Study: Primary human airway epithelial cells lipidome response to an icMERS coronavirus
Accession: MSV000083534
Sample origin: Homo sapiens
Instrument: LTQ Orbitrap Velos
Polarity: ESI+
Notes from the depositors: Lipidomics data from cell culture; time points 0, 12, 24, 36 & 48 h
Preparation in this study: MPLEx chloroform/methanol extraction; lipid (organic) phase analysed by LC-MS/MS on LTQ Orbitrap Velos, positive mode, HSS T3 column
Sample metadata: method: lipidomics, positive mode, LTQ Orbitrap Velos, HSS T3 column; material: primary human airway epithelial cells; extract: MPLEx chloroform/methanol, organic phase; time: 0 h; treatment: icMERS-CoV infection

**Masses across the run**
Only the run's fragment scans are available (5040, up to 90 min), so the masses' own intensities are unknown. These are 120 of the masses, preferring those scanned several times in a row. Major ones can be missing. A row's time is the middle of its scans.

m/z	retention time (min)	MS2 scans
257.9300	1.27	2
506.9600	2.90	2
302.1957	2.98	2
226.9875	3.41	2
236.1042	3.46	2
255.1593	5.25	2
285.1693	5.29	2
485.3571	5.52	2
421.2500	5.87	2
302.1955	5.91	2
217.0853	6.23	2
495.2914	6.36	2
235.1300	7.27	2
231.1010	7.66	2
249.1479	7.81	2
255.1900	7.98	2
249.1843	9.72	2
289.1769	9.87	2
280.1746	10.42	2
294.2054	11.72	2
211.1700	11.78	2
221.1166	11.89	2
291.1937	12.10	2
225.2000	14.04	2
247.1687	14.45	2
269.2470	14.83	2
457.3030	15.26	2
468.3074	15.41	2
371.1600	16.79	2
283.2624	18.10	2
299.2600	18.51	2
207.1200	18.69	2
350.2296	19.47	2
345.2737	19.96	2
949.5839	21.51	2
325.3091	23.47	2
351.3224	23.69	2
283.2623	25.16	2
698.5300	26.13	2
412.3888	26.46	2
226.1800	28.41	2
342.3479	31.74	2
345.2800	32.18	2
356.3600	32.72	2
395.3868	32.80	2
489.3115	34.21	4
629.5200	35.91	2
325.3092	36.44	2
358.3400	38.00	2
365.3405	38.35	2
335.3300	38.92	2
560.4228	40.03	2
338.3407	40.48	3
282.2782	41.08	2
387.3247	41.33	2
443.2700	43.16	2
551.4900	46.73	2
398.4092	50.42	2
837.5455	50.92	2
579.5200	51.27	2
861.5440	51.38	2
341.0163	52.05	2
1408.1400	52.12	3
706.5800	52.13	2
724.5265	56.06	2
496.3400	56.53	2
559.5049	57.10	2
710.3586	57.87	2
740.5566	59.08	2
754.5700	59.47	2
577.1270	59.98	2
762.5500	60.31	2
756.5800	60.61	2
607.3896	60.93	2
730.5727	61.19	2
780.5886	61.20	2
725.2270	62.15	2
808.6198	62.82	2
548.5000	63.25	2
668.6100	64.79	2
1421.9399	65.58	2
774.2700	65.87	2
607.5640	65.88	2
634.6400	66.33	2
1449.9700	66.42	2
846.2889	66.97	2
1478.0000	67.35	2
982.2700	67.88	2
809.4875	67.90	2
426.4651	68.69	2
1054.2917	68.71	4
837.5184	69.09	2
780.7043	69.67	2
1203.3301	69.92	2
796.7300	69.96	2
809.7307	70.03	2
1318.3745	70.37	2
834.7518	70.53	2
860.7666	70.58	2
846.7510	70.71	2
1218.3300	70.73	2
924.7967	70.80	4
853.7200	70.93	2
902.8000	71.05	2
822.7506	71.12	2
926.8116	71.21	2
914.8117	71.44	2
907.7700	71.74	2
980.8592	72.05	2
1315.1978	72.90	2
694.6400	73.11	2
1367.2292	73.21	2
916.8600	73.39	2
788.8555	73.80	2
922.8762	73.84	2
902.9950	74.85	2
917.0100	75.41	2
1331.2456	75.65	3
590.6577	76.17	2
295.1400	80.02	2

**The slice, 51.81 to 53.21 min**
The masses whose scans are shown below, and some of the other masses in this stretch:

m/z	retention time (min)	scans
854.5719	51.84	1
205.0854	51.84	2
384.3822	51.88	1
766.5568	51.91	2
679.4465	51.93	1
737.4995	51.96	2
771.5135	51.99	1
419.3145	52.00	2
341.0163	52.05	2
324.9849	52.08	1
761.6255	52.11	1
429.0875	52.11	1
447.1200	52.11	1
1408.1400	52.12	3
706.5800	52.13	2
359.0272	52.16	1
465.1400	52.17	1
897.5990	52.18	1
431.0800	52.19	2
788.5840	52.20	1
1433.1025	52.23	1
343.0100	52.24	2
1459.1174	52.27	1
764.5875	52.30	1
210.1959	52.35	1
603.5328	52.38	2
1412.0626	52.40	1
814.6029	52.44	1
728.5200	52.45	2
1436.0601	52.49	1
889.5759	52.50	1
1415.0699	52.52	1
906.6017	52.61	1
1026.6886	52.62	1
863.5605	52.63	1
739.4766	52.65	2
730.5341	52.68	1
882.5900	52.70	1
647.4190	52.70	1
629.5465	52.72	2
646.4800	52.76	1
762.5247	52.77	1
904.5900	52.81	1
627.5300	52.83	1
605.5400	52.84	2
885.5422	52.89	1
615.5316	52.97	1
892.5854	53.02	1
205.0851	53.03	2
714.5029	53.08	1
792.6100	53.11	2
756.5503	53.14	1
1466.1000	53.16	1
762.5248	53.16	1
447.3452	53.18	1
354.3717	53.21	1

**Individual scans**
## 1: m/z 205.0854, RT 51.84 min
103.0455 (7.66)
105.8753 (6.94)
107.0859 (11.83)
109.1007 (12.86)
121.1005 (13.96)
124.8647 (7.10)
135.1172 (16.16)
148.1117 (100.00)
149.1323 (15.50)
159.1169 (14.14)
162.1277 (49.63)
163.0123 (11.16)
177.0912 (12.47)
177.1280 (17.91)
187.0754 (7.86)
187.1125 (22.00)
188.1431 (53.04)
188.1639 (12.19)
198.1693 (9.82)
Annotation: Best ion formula, uncertain: C12H13O3+. This spectrum alone may not be enough to confirm it.

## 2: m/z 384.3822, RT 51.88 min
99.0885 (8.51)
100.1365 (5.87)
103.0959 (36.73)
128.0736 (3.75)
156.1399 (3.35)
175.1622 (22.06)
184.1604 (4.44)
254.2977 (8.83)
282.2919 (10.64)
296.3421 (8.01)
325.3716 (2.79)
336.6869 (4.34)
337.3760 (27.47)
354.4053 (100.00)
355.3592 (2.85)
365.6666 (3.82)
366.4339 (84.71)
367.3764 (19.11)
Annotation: Best ion formula, uncertain: C24H50NO2+.

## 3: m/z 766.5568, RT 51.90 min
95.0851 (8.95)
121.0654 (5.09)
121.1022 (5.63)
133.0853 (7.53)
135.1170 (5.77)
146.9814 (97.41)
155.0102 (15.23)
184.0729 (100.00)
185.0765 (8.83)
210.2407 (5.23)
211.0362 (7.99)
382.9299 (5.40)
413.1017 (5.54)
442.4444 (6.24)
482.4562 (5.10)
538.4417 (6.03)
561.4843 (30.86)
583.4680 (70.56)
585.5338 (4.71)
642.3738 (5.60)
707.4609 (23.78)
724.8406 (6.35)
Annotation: Best ion formula, uncertain: C40H81NO10P+. This scan alone may not settle the call.
Peak assignments:
  95.0851: C7H11+
  121.0654: C8H9O+
  135.1170: C10H15+
  155.0102: C3H8O5P+
  184.0729: C5H15NO4P+
  211.0362: C6H12O6P+
  482.4562: C30H60NO3+
  583.4680: C31H68O7P+
  585.5338: C36H74O3P+

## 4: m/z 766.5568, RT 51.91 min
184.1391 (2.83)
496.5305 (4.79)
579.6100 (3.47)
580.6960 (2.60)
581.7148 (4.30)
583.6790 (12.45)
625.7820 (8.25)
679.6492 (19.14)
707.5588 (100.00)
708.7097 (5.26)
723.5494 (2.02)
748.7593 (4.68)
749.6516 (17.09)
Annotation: Best ion formula, uncertain: C40H81NO10P+.
Peak assignments:
  707.5588: C39H80O8P+ loss of CHNO2

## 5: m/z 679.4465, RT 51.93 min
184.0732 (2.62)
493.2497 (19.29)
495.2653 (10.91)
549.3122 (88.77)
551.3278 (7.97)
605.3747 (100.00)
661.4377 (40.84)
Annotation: Neutral losses: H2O to 661.4377. Candidate ion formulas, none certain: C42H64O5P+ 0.46; C32H63N4O11+ 0.18. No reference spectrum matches.

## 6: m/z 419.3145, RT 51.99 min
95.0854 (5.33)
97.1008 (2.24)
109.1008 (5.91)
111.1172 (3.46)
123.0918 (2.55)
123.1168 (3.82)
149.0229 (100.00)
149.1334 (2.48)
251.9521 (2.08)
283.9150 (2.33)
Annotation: Likely formula C26H42O4 ([M+H]+, ion C26H43O4+). Likely class: Benzene and substituted derivatives.
Peak assignments:
  95.0854: C7H11+
  109.1008: C8H13+
  149.0229: C8H5O3+

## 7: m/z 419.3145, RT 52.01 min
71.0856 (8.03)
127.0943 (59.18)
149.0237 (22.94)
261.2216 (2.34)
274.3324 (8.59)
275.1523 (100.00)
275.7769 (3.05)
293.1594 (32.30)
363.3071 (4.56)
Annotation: Composition C26H43O4+; not identified further. This scan alone may not settle the call. Some main peaks are unassigned, so the spectrum may be mixed.

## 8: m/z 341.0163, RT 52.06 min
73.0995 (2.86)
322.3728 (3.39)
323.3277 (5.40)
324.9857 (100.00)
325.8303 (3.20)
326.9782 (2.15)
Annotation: Candidate ion formulas, none certain: C12H10N2O8P+ 0.43. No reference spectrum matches.

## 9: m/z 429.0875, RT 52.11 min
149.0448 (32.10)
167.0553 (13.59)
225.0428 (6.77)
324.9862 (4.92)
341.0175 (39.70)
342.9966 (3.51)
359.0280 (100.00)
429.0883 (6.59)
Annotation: Reads as siloxane background ion.

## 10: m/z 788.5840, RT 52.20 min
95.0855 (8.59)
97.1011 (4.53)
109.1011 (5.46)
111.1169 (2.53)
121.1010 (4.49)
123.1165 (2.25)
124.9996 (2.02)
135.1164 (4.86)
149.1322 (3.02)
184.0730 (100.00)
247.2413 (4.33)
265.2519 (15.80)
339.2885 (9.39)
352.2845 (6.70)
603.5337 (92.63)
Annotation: Small ions: 109.1011 C8H13+, 95.0855 C7H11+. Formula: undetermined. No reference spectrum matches.

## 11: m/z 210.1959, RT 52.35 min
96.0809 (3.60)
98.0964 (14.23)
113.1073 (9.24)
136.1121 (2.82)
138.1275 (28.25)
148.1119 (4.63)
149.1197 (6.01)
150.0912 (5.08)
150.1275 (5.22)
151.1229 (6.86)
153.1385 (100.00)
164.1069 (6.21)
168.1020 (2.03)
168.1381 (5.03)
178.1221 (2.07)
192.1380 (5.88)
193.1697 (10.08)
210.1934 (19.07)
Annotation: Likely formula C12H23N3 ([M+H]+, ion C12H24N3+).
Peak assignments:
  98.0964: C6H12N+
  113.1073: C6H13N2+ loss of C6H11N
  138.1275: C9H16N+ loss of C3H8N2
  150.1275: C10H16N+ loss of C2H8N2
  151.1229: C9H15N2+ loss of C3H9N
  153.1385: C9H17N2+ loss of C3H7N
  193.1697: C12H21N2+ loss of NH3

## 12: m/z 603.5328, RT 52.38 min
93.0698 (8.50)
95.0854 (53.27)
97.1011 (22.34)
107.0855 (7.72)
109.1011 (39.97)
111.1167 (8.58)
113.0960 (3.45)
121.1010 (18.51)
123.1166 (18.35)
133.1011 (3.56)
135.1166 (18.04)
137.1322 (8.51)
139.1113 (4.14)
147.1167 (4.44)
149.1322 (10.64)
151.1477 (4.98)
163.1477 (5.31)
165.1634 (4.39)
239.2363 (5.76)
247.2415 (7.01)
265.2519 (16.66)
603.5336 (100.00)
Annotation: Likely formula C39H72O5 ([M+H-H2O]+, ion C39H71O4+). Likely class: Glycerolipids.
Peak assignments:
  93.0698: C7H9+
  95.0854: C7H11+
  97.1011: C7H13+
  107.0855: C8H11+
  109.1011: C8H13+
  111.1167: C8H15+
  113.0960: C7H13O+
  121.1010: C9H13+
  123.1166: C9H15+
  133.1011: C10H13+
  135.1166: C10H15+
  137.1322: C10H17+
  139.1113: C9H15O+
  147.1167: C11H15+
  149.1322: C11H17+
  151.1477: C11H19+
  163.1477: C12H19+
  165.1634: C12H21+
  239.2363: C16H31O+
  247.2415: C18H31+
  265.2519: C18H33O+
  603.5336: C39H71O4+ (precursor)

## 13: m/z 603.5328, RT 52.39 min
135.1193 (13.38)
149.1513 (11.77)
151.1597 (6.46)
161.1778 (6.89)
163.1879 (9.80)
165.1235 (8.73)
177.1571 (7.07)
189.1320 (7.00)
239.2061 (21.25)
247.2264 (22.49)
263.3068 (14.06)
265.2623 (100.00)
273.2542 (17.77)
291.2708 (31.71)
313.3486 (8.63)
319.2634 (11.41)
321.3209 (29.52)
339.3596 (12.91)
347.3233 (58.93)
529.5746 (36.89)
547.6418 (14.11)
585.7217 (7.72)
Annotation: Best ion formula, uncertain: C39H71O4+. Some main peaks are unassigned, so the spectrum may be mixed.

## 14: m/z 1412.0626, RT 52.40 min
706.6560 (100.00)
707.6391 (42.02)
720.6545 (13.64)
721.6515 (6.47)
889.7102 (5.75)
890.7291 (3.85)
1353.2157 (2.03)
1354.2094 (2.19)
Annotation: Composition C76H153N2O16P2+; not identified further. Another ion of the same compound would help confirm this. Some main peaks are unassigned, so the spectrum may be mixed.

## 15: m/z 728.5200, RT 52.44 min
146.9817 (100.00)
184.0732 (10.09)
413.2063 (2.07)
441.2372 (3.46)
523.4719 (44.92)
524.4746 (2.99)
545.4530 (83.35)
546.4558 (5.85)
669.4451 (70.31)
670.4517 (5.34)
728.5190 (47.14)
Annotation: Likely formula C38H76NO8P ([M+Na]+, ion C38H76NNaO8P+). Likely class: Glycerophospholipids.
Peak assignments:
  146.9817: C2H5NaO4P+
  523.4719: C33H63O4+
  545.4530: C33H62NaO4+
  669.4451: C35H67NaO8P+ loss of C3H9N
  728.5190: C38H76NNaO8P+ (precursor)

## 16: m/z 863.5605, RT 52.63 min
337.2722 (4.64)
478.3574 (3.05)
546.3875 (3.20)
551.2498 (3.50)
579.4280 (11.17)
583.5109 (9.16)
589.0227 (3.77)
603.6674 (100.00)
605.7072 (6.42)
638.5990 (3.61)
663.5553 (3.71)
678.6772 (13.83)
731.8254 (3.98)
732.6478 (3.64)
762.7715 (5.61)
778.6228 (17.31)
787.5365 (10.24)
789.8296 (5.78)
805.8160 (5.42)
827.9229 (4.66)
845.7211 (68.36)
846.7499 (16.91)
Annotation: Best ion formula, uncertain: C45H84O13P+. Another ion of the same compound would help confirm this. Some main peaks are unassigned, so the spectrum may be mixed.

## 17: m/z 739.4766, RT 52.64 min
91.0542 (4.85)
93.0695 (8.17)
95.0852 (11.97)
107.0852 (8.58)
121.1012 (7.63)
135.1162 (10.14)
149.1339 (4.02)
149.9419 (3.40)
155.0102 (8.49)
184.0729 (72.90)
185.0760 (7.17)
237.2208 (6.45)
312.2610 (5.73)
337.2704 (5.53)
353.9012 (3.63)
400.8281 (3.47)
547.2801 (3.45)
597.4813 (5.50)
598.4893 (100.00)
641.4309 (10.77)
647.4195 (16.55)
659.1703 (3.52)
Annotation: Small ions: 135.1162 C10H15+, 121.1012 C9H13+, 107.0852 C8H11+, 95.0852 C7H11+, 93.0695 C7H9+. Formula: undetermined. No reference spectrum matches.

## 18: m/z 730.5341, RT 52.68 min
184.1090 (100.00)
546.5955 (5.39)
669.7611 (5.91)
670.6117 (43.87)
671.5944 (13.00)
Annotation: Likely formula C40H76NO8P ([M+H]+, ion C40H77NO8P+). Likely class: Glycerophospholipids.
Peak assignments:
  184.1090: C6H19NO3P+
  546.5955: C38H76N+

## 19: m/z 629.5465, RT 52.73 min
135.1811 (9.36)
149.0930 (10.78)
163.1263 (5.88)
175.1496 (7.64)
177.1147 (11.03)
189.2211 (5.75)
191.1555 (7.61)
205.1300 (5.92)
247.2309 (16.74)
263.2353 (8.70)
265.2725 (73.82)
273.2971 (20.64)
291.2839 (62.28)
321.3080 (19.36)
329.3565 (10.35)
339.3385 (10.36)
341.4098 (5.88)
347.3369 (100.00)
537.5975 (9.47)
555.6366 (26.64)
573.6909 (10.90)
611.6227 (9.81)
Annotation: Composition C41H73O4+; not identified further. This scan alone may not settle the call. Some main peaks are unassigned, so the spectrum may be mixed.

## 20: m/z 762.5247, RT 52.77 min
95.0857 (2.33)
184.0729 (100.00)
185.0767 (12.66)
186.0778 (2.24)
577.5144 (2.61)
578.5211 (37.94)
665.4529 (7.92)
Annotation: Likely formula C40H76NO10P ([M+H]+, ion C40H77NO10P+). Likely class: Glycerophospholipids.
Peak assignments:
  184.0729: C5H15NO4P+
  665.4529: C38H66O7P+

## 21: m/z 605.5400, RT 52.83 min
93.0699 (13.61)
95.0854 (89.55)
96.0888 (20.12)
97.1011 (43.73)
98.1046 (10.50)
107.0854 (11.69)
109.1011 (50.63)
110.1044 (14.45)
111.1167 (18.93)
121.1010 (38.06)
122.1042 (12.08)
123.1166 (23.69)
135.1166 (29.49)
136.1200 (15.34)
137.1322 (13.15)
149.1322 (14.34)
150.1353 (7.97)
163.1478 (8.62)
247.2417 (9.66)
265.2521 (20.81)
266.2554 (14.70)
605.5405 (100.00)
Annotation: Small ions: 163.1478 C12H19+, 149.1322 C11H17+, 137.1322 C10H17+, 135.1166 C10H15+, 123.1166 C9H15+, 121.1010 C9H13+, 111.1167 C8H15+, 109.1011 C8H13+, 107.0854 C8H11+, 97.1011 C7H13+, 95.0854 C7H11+, 93.0699 C7H9+. Formula: undetermined. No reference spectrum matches.

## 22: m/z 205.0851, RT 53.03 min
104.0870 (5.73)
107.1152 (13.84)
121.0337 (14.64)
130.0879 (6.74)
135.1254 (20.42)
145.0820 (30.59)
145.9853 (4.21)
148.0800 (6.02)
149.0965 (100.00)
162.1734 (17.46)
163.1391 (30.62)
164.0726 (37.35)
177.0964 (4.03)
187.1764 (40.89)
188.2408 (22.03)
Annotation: Best ion formula, uncertain: C12H13O3+. Some main peaks are unassigned, so the spectrum may be mixed.

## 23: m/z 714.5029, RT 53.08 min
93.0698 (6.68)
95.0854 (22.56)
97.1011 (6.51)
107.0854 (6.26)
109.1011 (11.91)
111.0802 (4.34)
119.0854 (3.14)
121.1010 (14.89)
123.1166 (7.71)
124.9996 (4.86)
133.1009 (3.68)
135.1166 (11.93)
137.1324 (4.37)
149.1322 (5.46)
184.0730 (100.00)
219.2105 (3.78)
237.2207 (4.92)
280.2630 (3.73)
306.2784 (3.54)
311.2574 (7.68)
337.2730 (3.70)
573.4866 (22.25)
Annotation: Composition C39H73NO8P+; not identified further. Likely class: Glycerophospholipids.
Peak assignments:
  93.0698: C7H9+
  95.0854: C7H11+
  97.1011: C7H13+
  107.0854: C8H11+
  109.1011: C8H13+
  111.0802: C7H11O+
  121.1010: C9H13+
  123.1166: C9H15+
  124.9996: C2H6O4P+
  135.1166: C10H15+
  137.1324: C10H17+
  149.1322: C11H17+
  184.0730: C5H15NO4P+
  237.2207: C16H29O+
  311.2574: C19H35O3+
  573.4866: C37H65O4+

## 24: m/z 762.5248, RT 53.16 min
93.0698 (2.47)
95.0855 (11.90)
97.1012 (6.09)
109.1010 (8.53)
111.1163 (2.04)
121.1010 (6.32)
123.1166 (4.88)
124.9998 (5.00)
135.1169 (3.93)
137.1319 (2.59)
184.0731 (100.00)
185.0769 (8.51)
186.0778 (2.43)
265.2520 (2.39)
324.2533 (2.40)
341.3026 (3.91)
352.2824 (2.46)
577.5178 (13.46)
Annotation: Likely formula C40H76NO10P ([M+H]+, ion C40H77NO10P+). Likely class: Glycerophospholipids.
Peak assignments:
  95.0855: C7H11+
  97.1012: C7H13+
  109.1010: C8H13+
  121.1010: C9H13+
  123.1166: C9H15+
  124.9998: C2H6O4P+
  184.0731: C5H15NO4P+
  577.5178: C37H69O4+

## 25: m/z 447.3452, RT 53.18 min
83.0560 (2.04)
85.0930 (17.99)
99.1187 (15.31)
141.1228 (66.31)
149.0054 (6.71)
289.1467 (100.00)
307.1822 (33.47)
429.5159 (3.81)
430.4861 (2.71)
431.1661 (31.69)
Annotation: Best ion formula, uncertain: C28H47O4+. This spectrum alone may not be enough to confirm it. Some main peaks are unassigned, so the spectrum may be mixed.

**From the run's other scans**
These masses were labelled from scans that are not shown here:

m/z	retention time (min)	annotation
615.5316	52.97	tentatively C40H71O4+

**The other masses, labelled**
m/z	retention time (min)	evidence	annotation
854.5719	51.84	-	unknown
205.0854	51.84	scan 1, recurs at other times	tentatively C12H13O3+ (perhaps background, or a peak's tail)
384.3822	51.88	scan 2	tentatively C24H50NO2+
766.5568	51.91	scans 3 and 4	tentatively C40H81NO10P+
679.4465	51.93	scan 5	unknown
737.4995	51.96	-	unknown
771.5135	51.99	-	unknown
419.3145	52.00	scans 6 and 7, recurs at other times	probably C26H42O4 [M+H]+ (perhaps background, or a peak's tail)
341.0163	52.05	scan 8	unknown
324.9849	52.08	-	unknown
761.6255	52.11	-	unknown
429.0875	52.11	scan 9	probably a siloxane background ion
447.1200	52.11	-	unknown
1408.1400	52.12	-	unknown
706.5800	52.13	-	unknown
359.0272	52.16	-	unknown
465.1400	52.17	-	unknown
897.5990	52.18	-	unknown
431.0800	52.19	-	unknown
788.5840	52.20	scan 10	unknown
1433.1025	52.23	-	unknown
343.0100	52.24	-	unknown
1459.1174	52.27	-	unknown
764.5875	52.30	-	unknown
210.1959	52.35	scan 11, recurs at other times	probably C12H23N3 [M+H]+ (perhaps background, or a peak's tail)
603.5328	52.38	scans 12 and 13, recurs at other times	probably C39H72O5 [M+H-H2O]+ (perhaps background, or a peak's tail)
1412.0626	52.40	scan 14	probably C76H153N2O16P2+ (the spectrum may be mixed)
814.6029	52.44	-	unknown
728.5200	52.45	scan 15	probably C38H76NO8P [M+Na]+
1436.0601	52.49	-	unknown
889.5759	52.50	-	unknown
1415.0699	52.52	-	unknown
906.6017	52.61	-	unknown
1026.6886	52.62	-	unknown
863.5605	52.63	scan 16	tentatively C45H84O13P+ (the spectrum may be mixed)
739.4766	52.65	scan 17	unknown
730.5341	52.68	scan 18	probably C40H76NO8P [M+H]+
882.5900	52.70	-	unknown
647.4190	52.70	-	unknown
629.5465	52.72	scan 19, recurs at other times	probably C41H73O4+ (the spectrum may be mixed) (perhaps background, or a peak's tail)
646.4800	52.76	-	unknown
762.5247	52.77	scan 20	probably C40H76NO10P [M+H]+
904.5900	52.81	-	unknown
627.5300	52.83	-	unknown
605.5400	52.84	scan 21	unknown
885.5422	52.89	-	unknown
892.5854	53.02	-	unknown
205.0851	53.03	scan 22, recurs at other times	tentatively C12H13O3+ (the spectrum may be mixed) (perhaps background, or a peak's tail)
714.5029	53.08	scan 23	C39H73NO8P+
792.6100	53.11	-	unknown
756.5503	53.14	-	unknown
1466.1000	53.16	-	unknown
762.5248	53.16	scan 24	probably C40H76NO10P [M+H]+
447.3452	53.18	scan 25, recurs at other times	tentatively C28H47O4+ (the spectrum may be mixed) (perhaps background, or a peak's tail)
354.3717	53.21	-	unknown